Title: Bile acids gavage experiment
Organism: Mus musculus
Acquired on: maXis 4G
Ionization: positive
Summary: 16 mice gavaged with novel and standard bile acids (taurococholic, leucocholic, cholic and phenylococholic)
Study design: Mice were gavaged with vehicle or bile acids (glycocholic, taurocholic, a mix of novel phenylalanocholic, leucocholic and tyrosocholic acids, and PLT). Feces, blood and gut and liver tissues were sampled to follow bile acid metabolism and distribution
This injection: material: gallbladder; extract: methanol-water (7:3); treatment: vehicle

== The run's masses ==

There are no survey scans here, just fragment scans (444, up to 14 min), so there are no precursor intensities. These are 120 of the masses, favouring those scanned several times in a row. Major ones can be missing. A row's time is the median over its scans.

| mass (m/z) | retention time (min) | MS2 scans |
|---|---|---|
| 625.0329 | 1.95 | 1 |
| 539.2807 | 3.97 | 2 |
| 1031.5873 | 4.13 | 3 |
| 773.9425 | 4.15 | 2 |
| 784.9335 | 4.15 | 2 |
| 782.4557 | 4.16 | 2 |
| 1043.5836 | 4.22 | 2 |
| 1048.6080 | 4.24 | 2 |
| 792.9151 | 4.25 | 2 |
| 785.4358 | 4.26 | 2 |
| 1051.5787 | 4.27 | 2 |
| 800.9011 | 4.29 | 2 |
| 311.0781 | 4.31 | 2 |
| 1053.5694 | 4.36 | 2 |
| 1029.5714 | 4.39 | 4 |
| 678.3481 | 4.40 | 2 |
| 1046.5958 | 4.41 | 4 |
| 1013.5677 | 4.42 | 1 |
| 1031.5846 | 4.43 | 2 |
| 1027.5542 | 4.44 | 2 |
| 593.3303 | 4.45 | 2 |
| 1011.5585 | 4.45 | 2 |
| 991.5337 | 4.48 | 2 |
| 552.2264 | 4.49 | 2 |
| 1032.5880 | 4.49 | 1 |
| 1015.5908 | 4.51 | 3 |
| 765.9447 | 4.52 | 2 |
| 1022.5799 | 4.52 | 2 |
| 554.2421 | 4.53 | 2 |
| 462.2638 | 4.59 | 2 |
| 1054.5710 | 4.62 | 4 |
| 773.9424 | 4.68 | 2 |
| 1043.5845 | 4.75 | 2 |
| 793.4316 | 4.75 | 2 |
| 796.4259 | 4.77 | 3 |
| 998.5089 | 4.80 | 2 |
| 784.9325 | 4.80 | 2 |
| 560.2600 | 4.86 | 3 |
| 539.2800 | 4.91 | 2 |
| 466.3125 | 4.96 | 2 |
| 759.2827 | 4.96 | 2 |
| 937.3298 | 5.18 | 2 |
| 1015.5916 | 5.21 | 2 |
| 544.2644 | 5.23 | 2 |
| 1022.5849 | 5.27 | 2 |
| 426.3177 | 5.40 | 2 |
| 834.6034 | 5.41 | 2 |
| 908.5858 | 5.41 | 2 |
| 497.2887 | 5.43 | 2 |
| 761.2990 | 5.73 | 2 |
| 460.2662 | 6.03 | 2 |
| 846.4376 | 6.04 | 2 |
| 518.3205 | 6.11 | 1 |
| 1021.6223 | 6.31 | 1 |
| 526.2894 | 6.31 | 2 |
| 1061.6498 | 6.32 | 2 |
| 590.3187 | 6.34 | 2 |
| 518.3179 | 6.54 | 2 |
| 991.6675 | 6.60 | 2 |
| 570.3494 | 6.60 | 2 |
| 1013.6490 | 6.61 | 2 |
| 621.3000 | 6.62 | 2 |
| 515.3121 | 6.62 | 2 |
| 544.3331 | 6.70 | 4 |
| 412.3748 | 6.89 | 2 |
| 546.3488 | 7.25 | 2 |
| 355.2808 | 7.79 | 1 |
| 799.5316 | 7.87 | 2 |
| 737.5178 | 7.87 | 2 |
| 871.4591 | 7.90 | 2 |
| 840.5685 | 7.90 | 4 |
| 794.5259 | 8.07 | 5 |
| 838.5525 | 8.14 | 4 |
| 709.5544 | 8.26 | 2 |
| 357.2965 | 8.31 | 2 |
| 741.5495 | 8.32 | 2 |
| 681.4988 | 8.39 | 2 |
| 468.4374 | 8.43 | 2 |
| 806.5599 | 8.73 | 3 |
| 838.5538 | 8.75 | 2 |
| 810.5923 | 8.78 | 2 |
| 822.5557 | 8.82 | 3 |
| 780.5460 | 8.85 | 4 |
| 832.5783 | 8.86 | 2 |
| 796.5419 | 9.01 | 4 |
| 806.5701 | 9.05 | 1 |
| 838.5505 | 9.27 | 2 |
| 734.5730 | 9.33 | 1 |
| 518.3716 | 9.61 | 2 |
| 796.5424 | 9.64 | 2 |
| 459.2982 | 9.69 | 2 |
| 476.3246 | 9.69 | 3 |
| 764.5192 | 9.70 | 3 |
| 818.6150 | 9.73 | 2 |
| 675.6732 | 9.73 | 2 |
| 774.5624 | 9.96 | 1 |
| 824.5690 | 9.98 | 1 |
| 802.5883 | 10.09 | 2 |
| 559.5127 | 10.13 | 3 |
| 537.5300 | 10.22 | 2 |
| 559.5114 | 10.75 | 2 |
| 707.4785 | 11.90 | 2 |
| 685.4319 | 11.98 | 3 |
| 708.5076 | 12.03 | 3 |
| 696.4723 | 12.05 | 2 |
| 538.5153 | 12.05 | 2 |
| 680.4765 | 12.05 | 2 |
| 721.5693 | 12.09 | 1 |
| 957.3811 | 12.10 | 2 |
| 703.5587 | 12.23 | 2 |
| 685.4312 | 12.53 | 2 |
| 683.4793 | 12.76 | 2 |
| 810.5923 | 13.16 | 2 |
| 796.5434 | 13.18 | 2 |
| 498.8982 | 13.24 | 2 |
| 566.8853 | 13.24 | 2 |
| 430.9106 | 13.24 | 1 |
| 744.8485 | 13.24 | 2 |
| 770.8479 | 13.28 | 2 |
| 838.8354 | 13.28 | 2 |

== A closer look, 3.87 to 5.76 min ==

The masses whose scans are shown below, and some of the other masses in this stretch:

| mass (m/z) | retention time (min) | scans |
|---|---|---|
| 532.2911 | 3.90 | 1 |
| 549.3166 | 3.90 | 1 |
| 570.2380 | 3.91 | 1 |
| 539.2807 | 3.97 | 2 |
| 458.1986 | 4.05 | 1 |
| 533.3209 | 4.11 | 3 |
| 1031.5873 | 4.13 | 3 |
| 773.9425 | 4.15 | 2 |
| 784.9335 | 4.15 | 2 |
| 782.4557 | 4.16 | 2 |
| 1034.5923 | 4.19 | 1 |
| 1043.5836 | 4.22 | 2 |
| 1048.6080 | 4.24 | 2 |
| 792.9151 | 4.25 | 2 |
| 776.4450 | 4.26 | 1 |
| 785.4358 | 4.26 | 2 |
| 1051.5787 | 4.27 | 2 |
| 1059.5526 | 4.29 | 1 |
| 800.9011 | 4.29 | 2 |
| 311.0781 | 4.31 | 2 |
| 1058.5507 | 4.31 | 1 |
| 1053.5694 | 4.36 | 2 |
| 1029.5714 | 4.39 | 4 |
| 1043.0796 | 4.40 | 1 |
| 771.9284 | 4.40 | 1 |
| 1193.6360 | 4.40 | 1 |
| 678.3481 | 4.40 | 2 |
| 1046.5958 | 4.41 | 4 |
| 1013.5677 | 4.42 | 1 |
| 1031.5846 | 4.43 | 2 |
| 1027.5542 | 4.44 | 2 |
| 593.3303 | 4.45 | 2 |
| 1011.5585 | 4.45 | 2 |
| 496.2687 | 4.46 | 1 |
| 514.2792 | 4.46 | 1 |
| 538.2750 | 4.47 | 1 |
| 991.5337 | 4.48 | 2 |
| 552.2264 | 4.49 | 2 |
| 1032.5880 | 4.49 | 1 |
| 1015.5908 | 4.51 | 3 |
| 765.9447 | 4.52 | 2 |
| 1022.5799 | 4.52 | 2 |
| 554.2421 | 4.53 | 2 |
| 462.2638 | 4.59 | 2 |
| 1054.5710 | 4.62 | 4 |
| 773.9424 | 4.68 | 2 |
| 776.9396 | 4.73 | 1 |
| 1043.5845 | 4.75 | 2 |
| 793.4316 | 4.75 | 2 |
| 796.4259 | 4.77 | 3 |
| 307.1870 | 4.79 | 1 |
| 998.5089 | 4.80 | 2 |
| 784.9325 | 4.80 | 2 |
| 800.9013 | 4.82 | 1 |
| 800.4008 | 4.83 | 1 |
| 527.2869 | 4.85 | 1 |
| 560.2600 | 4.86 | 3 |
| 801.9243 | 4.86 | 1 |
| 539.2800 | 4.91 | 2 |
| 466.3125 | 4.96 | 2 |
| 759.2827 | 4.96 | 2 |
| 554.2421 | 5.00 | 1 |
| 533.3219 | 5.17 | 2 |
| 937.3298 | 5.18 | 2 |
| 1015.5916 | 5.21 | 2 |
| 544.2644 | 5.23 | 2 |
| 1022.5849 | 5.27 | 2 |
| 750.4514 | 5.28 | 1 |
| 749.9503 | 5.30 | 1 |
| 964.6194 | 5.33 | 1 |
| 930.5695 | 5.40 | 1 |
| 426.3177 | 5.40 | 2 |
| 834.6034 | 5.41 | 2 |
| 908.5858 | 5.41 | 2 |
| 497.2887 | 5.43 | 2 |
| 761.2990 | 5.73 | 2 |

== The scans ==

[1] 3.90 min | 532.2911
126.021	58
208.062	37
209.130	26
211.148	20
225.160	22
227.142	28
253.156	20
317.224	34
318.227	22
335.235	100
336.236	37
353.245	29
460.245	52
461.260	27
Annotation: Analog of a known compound (CC(CCC(=O)NCCS(=O)(=O)O)C1CCC2C3C(O)CC4CC(=O)CCC4(C)C3CC(O)C12C); mass difference +18.0106, +H2O. Ion formula C26H46NO8S+. Treat the relationship as a lead only.
Peak formulas, by exact mass: 461.260 C26H39NO4S+•; 460.245 C23H40O7S+•; 353.245 C24H33O2+; 335.235 C24H31O+; 318.227 C16H32NO5+; 317.224 C24H29+; 227.142 C16H19O+; 211.148 C16H19+; 126.021 C2H8NO3S+

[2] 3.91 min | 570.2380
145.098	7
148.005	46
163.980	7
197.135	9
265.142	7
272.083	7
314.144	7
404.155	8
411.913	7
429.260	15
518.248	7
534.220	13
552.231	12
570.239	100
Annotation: Neutral losses: H2O to 552.231, 2 H2O to 534.220. No formula scored well. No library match.

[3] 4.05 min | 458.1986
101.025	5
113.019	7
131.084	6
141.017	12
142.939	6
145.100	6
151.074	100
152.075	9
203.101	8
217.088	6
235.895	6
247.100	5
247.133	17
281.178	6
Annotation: Likely formula C21H28O10 ([M+NH4]+, ion C21H32NO10+).
Peak formulas, by exact mass: 247.133 C15H19O3+; 151.074 C9H11O2+; 145.100 C11H13+; 141.017 C6H5O4+
Ranked candidates for C21H28O10 [M+NH4]+: 15% gamma-CEHC glucuronide, Cc1c(OC2OC(C(=O)O)C(O)C(O)C2O)cc2c(c1C)OC(C)(CCC(=O)O)CC2; 85% not listed

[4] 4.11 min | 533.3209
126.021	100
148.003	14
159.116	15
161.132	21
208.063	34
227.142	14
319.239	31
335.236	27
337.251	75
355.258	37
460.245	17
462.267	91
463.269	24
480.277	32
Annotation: Tentative: Taurocholic acid (C26H45NO7S, [M+NH4]+), CC(CCC(=O)NCCS(=O)(=O)O)C1CCC2C3C(O)CC4CC(O)CCC4(C)C3CC(O)C12C, or a close isomer. (Lipids and lipid-like molecules > Steroids and steroid derivatives).
Peak formulas, by exact mass: 480.277 C26H42NO5S+ loss of 2 H2O + NH3; 462.267 C26H40NO4S+; 227.142 C16H19O+; 208.063 C7H14NO4S+; 161.132 C12H17+; 159.116 C12H15+; 126.021 C2H8NO3S+

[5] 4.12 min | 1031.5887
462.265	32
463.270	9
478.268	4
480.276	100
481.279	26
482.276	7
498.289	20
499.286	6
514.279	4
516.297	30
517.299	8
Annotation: Appears at about the same time as scan 4, and the two masses fit one molecule, C26H45NO7S, as [M+NH4]+ there and [2M+H]+ here. The ion is then C52H91N2O14S2+.

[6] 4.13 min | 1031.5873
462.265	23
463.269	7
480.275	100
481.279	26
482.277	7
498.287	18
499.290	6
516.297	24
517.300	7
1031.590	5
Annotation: Comes out with scan 4, and together they fit one molecule, C26H45NO7S, as [M+NH4]+ there and [2M+H]+ here. That would make the ion C52H91N2O14S2+.

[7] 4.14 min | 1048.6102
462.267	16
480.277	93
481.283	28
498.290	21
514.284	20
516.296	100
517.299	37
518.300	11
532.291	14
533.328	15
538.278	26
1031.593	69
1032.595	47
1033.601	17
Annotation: Ion formula C52H94N3O14S2+; adduct and structure open. Another ion of the same compound would help confirm this.
Peak formulas, by exact mass: 1032.595 C52H92N2O14S2+•; 1031.593 C52H91N2O14S2+ loss of NH3

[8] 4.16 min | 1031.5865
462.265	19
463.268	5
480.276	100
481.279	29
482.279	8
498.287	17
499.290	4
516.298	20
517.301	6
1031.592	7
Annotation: Comes out with scan 4, and the two masses fit one molecule, C26H45NO7S, as [M+NH4]+ there and [2M+H]+ here. That would make the ion C52H91N2O14S2+.

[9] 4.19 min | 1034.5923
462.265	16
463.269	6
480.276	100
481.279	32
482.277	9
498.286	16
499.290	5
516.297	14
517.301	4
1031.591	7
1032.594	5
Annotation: Tentative composition C46H92N5O16S2+. Another ion of the same compound would help confirm this.

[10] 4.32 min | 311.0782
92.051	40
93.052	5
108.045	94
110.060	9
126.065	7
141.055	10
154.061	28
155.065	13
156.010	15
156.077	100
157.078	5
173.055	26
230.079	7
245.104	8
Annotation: Putatively Sulfadimethoxine (C12H14N4O4S, [M+H]+): COc1cc(NS(=O)(=O)c2ccc(N)cc2)nc(OC)n1 Ambiguous: Sulfadoxine (COc1ncnc(NS(=O)(=O)c2ccc(N)cc2)c1OC) fits too.
Peak formulas, by exact mass: 245.104 C12H13N4O2+ loss of H2O2S; 173.055 C6H9N2O4+ loss of C6H6N2S; 156.077 C6H10N3O2+ loss of C6H5NO2S; 156.010 C4H4N4OS+•; 154.061 C6H8N3O2+ loss of C6H7NO2S; 141.055 C7H9O3+ loss of C5H6N4OS; 110.060 C6H8NO+; 108.045 C6H6NO+

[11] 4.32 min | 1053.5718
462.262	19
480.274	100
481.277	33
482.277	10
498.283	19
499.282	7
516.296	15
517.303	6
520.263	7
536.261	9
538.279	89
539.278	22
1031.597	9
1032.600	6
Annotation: Ion formula C52H90N2NaO14S2+; adduct and structure open. Likely class: Steroids and steroid derivatives.

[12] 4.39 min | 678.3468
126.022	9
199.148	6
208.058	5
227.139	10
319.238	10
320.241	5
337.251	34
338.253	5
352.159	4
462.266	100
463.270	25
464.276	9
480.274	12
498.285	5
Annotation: Likely formula C32H55NO12S ([M+H]+, ion C32H56NO12S+). Likely class: Steroids and steroid derivatives.
Peak formulas, by exact mass: 464.276 C29H38NO4+; 462.266 C22H40NO9+; 337.251 C24H33O+; 199.148 C15H19+; 126.022 C2H8NO3S+
Ranked candidates for C32H55NO12S [M+H]+: 43% CC(CCC(=O)NCCS(=O)(=O)O)C1CCC2C3C(O)CC4CC(OC5OC(CO)C(O)C(O)C5O)CCC4(C)C3CC(O)C12C; 57% not listed

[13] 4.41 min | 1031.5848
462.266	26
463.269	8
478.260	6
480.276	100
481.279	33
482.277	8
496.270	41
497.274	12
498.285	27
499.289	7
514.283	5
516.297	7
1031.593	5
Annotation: Ion formula C52H91N2O14S2+; adduct and structure open.

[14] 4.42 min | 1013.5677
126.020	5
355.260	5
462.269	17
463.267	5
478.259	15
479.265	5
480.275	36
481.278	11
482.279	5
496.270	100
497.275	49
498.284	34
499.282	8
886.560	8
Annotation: Tentative composition C52H89N2O13S2+. Another ion of the same compound would help confirm this.
Peak formulas, by exact mass: 355.260 C19H35N2O4+

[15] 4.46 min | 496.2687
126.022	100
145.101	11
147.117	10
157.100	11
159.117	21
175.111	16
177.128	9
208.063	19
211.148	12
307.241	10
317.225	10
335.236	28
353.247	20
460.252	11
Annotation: Ion formula C26H42NO6S+; adduct and structure open. Likely class: Steroids and steroid derivatives.
Peak formulas, by exact mass: 460.252 C26H38NO4S+ loss of 2 H2O; 353.247 C24H33O2+; 335.236 C24H31O+; 317.225 C24H29+; 307.241 C23H31+; 211.148 C16H19+; 208.063 C7H14NO4S+; 177.128 C12H17O+; 175.111 C12H15O+; 159.117 C12H15+; 157.100 C12H13+; 147.117 C11H15+; 145.101 C11H13+; 126.022 C2H8NO3S+

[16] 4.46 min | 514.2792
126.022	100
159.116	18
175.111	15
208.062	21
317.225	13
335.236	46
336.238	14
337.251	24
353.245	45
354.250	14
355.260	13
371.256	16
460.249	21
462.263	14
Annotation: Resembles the [M+H-H2O]+ spectrum of taurohyocholic acid (CC(CCC(=O)NCCS(=O)(=O)O)C1CCC2C3C(O)C(O)C4CC(O)CCC4(C)C3CCC12C, m/z 498.2884); the precursor differs by +O. Ion formula C26H44NO7S+. Likely change: an extra oxygen (hydroxylated or oxidized form). The link is tentative.
Peak formulas, by exact mass: 371.256 C24H35O3+; 353.245 C24H33O2+; 337.251 C24H33O+; 335.236 C24H31O+; 175.111 C12H15O+; 159.116 C12H15+; 126.022 C2H8NO3S+

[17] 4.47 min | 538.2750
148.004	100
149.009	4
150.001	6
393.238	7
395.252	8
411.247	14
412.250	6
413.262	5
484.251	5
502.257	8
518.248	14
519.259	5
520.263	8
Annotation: Ion formula C26H45NNaO7S+; adduct and structure open. Likely class: Steroids and steroid derivatives.
Peak formulas, by exact mass: 148.004 C2H7NNaO3S+

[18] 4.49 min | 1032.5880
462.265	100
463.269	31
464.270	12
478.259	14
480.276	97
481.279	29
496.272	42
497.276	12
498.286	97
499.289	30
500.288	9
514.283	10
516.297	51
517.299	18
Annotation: Ion formula C52H91N2O14S2+; adduct and structure open. The selected precursor is its M+1 isotope peak.

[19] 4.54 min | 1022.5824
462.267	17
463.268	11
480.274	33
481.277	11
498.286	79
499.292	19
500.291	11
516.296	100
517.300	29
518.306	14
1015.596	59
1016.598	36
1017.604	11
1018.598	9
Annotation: Tentative composition C52H90N2NaO12S2+. The selected precursor is its M+1 isotope peak.

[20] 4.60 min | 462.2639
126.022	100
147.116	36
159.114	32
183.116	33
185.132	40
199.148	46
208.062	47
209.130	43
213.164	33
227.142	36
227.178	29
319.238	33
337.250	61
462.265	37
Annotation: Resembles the [M+H-2H2O]+ spectrum of Taurodeoxycholic acid (CC(CCC(=O)NCCS(=O)(=O)O)C1CCC2C3CCC4CC(O)CCC4(C)C3CC(O)C12C, m/z 464.2829); the precursor differs by -H2. Ion formula C26H40NO4S+. The scaffold is a hypothesis.
Peak formulas, by exact mass: 462.265 C26H40NO4S+ (precursor); 337.250 C24H33O+ loss of C2H7NO3S; 227.178 C17H23+; 227.142 C16H19O+; 213.164 C16H21+; 208.062 C7H14NO4S+; 199.148 C15H19+; 185.132 C14H17+; 183.116 C14H15+; 147.116 C11H15+; 126.022 C2H8NO3S+

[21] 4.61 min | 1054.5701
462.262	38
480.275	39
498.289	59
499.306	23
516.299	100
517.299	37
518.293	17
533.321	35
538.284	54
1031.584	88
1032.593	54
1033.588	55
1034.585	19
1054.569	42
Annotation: Tentative composition C52H90N2NaO14S2+. The selected precursor is its M+1 isotope peak.

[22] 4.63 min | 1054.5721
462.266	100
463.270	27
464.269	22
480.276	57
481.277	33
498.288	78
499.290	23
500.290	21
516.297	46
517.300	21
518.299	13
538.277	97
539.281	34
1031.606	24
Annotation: Ion formula C52H90N2NaO14S2+; adduct and structure open. The selected precursor is its M+1 isotope peak.

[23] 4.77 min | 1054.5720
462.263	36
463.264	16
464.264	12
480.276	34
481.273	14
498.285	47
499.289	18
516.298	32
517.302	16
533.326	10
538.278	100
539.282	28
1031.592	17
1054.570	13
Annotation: Ion formula C52H90N2NaO14S2+; adduct and structure open. The selected precursor is its M+1 isotope peak.

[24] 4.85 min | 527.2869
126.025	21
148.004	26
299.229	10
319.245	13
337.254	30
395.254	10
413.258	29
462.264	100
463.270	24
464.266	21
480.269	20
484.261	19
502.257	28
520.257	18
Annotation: No formula scored well. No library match.

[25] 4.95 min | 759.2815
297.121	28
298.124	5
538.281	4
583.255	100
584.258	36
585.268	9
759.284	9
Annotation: Likely formula C39H42N4O12 ([M+H]+, ion C39H43N4O12+). Likely class: Tetrapyrroles and derivatives. This scan alone may not settle the call.
Peak formulas, by exact mass: 759.284 C39H43N4O12+ (precursor); 583.255 C33H35N4O6+ loss of C6H8O6

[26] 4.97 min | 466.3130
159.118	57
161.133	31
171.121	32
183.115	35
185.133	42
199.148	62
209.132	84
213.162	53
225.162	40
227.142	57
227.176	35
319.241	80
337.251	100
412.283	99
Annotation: Level 3: C26H43NO6 | [M+H]+ | glycocholic acid or isomer | CC(CCC(=O)NCC(=O)O)C1CCC2C3C(O)CC4CC(O)CCC4(C)C3CC(O)C12C.
Peak formulas, by exact mass: 412.283 C26H38NO3+ loss of 3 H2O; 337.251 C24H33O+; 319.241 C24H31+; 227.142 C16H19O+; 225.162 C17H21+; 213.162 C16H21+; 209.132 C16H17+; 199.148 C15H19+; 185.133 C14H17+; 183.115 C14H15+; 161.133 C12H17+

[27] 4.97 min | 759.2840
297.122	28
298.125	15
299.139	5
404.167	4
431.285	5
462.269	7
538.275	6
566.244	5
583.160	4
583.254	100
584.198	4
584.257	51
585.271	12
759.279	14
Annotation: Likely formula C39H42N4O12 ([M+H]+, ion C39H43N4O12+). Likely class: Tetrapyrroles and derivatives.
Peak formulas, by exact mass: 759.279 C39H43N4O12+ (precursor); 584.257 C30H38N3O9+ loss of C9H5NO3; 583.254 C33H35N4O6+ loss of C6H8O6; 583.160 C33H27O10+ loss of C6H16N4O2; 566.244 C37H32N3O3+; 404.167 C16H26N3O9+; 299.139 C17H19N2O3+; 298.125 C9H20N3O8+; 297.122 C17H17N2O3+

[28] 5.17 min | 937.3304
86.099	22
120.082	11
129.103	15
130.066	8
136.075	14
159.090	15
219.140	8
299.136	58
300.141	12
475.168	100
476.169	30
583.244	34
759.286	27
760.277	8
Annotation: Likely formula C45H52N4O18 ([M+H]+, ion C45H53N4O18+). Likely class: Tetrapyrroles and derivatives.
Peak formulas, by exact mass: 136.075 C8H10NO+; 130.066 C9H8N+; 129.103 C6H13N2O+
Ranked candidates for C45H52N4O18 [M+H]+: 36% Bilirubin diglucuronide, C=CC1=C(C)C(=Cc2[nH]c(Cc3[nH]c(C=C4NC(=O)C(C)=C4C=C)c(C)c3CCC(=O)OC3OC(C(=O)O)C(O)C(O)C3O)c(CCC(=O)OC3OC(C(=O)O)C(O)C(O)C3O)c2C)NC1=O; 64% not listed

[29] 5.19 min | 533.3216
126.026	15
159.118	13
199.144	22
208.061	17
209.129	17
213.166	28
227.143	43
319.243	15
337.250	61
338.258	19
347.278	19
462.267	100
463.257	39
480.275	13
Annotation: Taurocholic acid, CC(CCC(=O)NCCS(=O)(=O)O)C1CCC2C3C(O)CC4CC(O)CCC4(C)C3CC(O)C12C or a close isomer (C26H45NO7S, [M+NH4]+). Likely class: Steroids and steroid derivatives.
Peak formulas, by exact mass: 480.275 C26H42NO5S+ loss of 2 H2O + NH3; 462.267 C26H40NO4S+; 338.258 C24H34O+•; 227.143 C16H19O+; 213.166 C13H25S+; 209.129 C11H17N2O2+; 208.061 C10H10NO4+; 199.144 C10H19N2O2+
Ranked candidates for C26H45NO7S [M+NH4]+: 48% Taurocholic acid, CC(CCC(=O)NCCS(=O)(=O)O)C1CCC2C3C(O)CC4CC(O)CCC4(C)C3CC(O)C12C; 18% CC(CCC(=O)NCCS(=O)(=O)O)C1CCC2C3(O)CCC4CC(O)CCC4(C)C3CC(O)C12C; 4% CC(CCC(=O)NCCS(=O)(=O)O)C1CCC2C3C(O)CC4CC(O)CCC4(C)C3(O)CCC12C; 4% CC1CC(O)CC2CC(O)C3C(CC(O)C4(C)C(C(C)CCC(=O)NCCS(=O)(=O)O)CCC34)C12; 26% not listed

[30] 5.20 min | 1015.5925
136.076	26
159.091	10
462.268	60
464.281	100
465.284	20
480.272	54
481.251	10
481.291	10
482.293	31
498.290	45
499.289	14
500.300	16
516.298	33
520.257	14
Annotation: Fragments with one fitting formula: 159.091 C10H11N2+, 136.076 C8H10NO+. Commonly read as 136.076 (tyrosine immonium), though other structures fit. No formula scored well. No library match.

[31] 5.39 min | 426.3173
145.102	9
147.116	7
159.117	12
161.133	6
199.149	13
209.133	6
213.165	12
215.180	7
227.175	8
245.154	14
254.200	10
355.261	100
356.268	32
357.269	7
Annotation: cholic acid, CC(CCC(=O)O)C1CCC2C3C(O)CC4CC(O)CCC4(C)C3CC(O)C12C or a close isomer (C24H40O5, [M+NH4]+). Likely class: Steroids and steroid derivatives.
Peak formulas, by exact mass: 355.261 C24H35O2+; 215.180 C16H23+; 213.165 C16H21+; 209.133 C16H17+; 159.117 C12H15+; 147.116 C11H15+; 145.102 C11H13+
Ranked candidates for C24H40O5 [M+NH4]+: 44% cholic acid, CC(CCC(=O)O)C1CCC2C3C(O)CC4CC(O)CCC4(C)C3CC(O)C12C; 10% Muricholic acid, CC(CCC(=O)O)C1CCC2C3C(O)C(O)C4CC(O)CCC4(C)C3CCC12C; 7% CC(CCC(=O)O)C1C(O)CC2C3C(O)CC4CCCCC4(C)C3CC(O)C21C; 5% CC(CCC(=O)O)C1CC(O)C2C3CCC4CC(O)CCC4(C)C3C(O)CC12C; 4% 1,3,12-Trihydroxycholan-24-oic acid, CC(CCC(=O)O)C1CCC2C3CCC4CC(O)CC(O)C4(C)C3CC(O)C12C; 30% not listed

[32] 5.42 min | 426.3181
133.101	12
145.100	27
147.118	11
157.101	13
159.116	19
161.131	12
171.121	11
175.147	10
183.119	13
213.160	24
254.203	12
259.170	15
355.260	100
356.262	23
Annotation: Ion formula C24H44NO5+; adduct and structure open.

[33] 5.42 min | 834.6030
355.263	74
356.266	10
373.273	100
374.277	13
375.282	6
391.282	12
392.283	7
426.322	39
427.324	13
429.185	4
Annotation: Comes out with scan 31, and the two masses fit one molecule, C24H40O5, as [M+NH4]+ there and [2M+NH4]+ here. That would make the ion C48H84NO10+.
Peak formulas, by exact mass: 426.322 C24H44NO5+; 391.282 C24H39O4+; 373.273 C24H37O3+; 355.263 C24H35O2+

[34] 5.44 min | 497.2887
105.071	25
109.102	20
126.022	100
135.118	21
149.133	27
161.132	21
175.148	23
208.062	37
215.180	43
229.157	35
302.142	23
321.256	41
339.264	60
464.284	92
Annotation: Fragments with one fitting formula: 161.132 C12H17+, 149.133 C11H17+, 105.071 C8H9+. No formula scored well. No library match.

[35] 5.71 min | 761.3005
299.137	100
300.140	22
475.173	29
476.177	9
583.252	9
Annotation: [M+H]+ of C39H44N4O12; a weak lead is Bilirubin glucuronide, C=CC1=C(C)C(=Cc2[nH]c(Cc3[nH]c(C=C4NC(=O)C(C)=C4C=C)c(C)c3CCC(=O)O)c(CCC(=O)OC3OC(C(=O)O)C(O)C(O)C3O)c2C)NC1=O or something close to it. Likely class: Tetrapyrroles and derivatives.
Peak formulas, by exact mass: 299.137 C17H19N2O3+
Ranked candidates for C39H44N4O12 [M+H]+: 23% Bilirubin glucuronide, C=CC1=C(C)C(=Cc2[nH]c(Cc3[nH]c(C=C4NC(=O)C(C)=C4C=C)c(C)c3CCC(=O)O)c(CCC(=O)OC3OC(C(=O)O)C(O)C(O)C3O)c2C)NC1=O; 21% mono(glucosyluronic acid)bilirubin, C=CC1=C(C)C(=Cc2[nH]c(Cc3[nH]c(C=C4NC(=O)C(C)=C4C=C)c(C)c3CCC(=O)OC3OC(C(=O)O)C(O)C(O)C3O)c(CCC(=O)O)c2C)NC1=O; 3% C=CC1=C(C)C(=Cc2[nH]c(Cc3[nH]c(C=C4NC(=O)C(C)=C4C=C)c(C)c3CCC(=O)O)c(CCC(=O)OC3C(O)C(O)OC(C(=O)O)C3O)c2C)NC1=O; 3% C=CC1=C(C)C(=Cc2[nH]c(Cc3[nH]c(C=C4NC(=O)C(C)=C4C=C)c(C)c3CCC(=O)O)c(CCC(=O)OC3C(O)OC(C(=O)O)C(O)C3O)c2C)NC1=O; 50% not listed

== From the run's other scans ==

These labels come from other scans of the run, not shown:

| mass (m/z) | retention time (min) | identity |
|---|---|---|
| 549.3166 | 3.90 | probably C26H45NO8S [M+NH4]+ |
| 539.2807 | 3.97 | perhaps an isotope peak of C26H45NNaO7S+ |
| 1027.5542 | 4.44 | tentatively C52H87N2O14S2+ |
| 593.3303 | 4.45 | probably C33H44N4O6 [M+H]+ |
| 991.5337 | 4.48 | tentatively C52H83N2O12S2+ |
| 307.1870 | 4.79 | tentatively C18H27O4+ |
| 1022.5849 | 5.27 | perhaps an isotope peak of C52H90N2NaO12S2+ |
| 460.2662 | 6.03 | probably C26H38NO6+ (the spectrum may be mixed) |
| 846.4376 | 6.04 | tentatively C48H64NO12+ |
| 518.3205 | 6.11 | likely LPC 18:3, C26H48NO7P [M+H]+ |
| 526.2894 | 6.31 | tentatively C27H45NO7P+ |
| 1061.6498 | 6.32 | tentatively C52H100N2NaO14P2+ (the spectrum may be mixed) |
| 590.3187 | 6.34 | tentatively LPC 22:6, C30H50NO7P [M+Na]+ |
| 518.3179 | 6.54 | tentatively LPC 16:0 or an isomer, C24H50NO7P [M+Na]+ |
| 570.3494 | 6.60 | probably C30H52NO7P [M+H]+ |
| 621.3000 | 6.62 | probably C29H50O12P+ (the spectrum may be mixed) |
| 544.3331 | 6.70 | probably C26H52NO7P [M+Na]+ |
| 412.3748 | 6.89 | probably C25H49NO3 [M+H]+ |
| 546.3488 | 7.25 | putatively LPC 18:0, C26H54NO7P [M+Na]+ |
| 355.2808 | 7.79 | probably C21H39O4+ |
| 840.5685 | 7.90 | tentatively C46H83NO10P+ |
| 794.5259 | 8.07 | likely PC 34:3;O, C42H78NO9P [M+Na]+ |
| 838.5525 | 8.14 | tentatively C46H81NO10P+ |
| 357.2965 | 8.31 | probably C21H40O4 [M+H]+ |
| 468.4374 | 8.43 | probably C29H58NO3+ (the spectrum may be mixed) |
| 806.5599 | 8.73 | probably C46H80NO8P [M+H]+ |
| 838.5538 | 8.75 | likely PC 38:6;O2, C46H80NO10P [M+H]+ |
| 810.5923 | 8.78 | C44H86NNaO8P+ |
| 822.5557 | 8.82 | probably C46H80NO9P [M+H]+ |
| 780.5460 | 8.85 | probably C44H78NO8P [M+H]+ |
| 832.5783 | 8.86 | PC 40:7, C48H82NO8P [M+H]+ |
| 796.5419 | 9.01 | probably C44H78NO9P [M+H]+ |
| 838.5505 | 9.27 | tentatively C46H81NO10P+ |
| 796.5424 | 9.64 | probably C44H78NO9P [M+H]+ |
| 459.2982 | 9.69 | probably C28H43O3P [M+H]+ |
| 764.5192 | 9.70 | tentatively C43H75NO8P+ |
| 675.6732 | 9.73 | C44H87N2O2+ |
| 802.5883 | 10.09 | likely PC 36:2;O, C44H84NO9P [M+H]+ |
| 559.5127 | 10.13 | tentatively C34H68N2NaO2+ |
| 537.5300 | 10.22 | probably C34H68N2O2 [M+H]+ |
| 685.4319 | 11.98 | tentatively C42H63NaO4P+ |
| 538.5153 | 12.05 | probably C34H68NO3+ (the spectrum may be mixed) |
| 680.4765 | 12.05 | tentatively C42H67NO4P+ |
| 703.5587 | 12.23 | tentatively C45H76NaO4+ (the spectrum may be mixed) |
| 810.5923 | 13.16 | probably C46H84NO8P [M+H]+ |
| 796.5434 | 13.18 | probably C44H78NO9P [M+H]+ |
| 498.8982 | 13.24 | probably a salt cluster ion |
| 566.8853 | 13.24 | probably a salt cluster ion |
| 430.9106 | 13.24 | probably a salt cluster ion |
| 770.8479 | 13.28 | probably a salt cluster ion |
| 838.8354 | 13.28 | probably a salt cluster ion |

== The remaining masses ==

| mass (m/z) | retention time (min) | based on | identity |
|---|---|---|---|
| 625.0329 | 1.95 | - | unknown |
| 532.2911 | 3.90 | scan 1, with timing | probably [M+H]+ of the molecule that gives 549.3166 (C26H45NO8S) |
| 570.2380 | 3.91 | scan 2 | unknown |
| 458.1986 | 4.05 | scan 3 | probably C21H28O10 [M+NH4]+ |
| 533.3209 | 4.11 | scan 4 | tentatively Taurocholic acid or an isomer, C26H45NO7S [M+NH4]+ |
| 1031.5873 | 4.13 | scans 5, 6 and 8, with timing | probably [2M+H]+ of the molecule that gives 533.3209 (tentatively Taurocholic acid or an isomer) |
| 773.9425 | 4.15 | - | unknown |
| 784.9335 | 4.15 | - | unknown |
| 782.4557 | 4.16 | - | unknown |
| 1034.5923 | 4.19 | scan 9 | tentatively C46H92N5O16S2+ |
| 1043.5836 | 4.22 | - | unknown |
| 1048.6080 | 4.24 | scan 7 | probably C52H94N3O14S2+ |
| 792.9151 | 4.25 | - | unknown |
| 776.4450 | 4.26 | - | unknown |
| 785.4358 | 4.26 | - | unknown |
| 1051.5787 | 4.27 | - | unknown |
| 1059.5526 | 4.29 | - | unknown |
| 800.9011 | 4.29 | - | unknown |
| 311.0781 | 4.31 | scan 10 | putatively Sulfadimethoxine or an isomer, C12H14N4O4S [M+H]+, often an added standard |
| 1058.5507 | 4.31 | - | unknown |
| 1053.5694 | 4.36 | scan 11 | C52H90N2NaO14S2+ |
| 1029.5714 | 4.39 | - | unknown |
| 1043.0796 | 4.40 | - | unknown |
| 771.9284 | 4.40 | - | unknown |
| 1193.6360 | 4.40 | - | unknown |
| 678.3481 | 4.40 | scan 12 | probably C32H55NO12S [M+H]+ |
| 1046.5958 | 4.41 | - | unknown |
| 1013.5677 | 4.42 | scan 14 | tentatively C52H89N2O13S2+ |
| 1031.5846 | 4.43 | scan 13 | C52H91N2O14S2+ |
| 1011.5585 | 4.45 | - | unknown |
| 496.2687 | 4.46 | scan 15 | C26H42NO6S+ |
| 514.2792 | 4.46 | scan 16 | C26H44NO7S+ |
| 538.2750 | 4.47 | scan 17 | C26H45NNaO7S+ |
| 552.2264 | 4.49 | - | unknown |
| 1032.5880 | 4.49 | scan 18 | perhaps an isotope peak of C52H91N2O14S2+ |
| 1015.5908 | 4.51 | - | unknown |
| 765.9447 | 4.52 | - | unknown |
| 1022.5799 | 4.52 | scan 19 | perhaps an isotope peak of C52H90N2NaO12S2+ |
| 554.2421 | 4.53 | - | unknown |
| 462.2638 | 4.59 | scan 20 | C26H40NO4S+ |
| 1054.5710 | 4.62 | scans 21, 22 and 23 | perhaps an isotope peak of C52H90N2NaO14S2+ |
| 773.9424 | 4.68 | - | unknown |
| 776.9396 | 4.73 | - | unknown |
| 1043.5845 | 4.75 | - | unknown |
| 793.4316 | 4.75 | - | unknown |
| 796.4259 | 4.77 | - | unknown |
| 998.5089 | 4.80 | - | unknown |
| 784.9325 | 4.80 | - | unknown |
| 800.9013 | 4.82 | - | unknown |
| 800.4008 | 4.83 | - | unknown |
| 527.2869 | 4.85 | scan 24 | unknown |
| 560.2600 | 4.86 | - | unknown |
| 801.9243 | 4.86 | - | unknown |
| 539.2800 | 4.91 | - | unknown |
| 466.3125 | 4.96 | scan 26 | tentatively glycocholic acid or an isomer, C26H43NO6 [M+H]+ |
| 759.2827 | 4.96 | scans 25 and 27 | probably C39H42N4O12 [M+H]+ |
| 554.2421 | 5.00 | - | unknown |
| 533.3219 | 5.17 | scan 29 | Taurocholic acid or an isomer, C26H45NO7S [M+NH4]+ |
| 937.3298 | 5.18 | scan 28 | probably C45H52N4O18 [M+H]+ |
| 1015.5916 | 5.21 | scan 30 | unknown |
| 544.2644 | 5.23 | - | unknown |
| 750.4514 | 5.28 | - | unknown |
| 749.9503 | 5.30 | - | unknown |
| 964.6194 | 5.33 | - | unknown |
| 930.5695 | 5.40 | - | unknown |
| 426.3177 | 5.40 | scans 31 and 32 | cholic acid or an isomer, C24H40O5 [M+NH4]+ |
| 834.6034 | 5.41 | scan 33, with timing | probably [2M+NH4]+ of the molecule that gives 426.3177 (cholic acid or an isomer) |
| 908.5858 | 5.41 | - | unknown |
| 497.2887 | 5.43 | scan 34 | unknown |
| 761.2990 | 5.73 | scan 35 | tentatively Bilirubin glucuronide or an isomer, C39H44N4O12 [M+H]+ |
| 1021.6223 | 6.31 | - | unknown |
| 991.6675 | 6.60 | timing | probably [2M+H]+ of the molecule that gives 518.3179 (tentatively LPC 16:0 or an isomer) |
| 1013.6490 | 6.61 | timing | probably [2M+Na]+ of the molecule that gives 518.3179 (tentatively LPC 16:0 or an isomer) |
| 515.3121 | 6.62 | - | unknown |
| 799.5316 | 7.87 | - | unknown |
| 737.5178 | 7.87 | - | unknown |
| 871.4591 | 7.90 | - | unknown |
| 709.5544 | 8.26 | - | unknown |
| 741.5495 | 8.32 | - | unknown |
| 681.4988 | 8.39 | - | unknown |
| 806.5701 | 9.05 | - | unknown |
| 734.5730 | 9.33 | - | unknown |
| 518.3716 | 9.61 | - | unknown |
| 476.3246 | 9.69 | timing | probably [M+NH4]+ of the molecule that gives 459.2982 (C28H43O3P) |
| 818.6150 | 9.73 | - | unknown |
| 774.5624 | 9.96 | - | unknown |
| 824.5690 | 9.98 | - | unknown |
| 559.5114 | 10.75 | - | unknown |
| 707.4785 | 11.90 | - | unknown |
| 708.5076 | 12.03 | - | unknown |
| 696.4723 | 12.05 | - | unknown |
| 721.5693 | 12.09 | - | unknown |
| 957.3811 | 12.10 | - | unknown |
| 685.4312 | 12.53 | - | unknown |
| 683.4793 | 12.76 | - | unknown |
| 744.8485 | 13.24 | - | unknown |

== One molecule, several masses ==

- At 3.90 min, 2 masses probably come from one molecule, C26H45NO8S: 549.3166 [M+NH4]+ and 532.2911 [M+H]+.
- At 4.11 min, 2 masses probably come from one molecule, tentatively Taurocholic acid or an isomer (C26H45NO7S): 533.3209 [M+NH4]+ and 1031.5873 [2M+H]+.
- At 5.40 min, 2 masses probably come from one molecule, cholic acid or an isomer (C24H40O5): 426.3177 [M+NH4]+ and 834.6034 [2M+NH4]+.
- At 6.54 min, 3 masses probably come from one molecule, tentatively LPC 16:0 or an isomer (C24H50NO7P): 518.3179 [M+Na]+, 991.6675 [2M+H]+ and 1013.6490 [2M+Na]+.
- At 9.69 min, 2 masses probably come from one molecule, C28H43O3P: 459.2982 [M+H]+ and 476.3246 [M+NH4]+.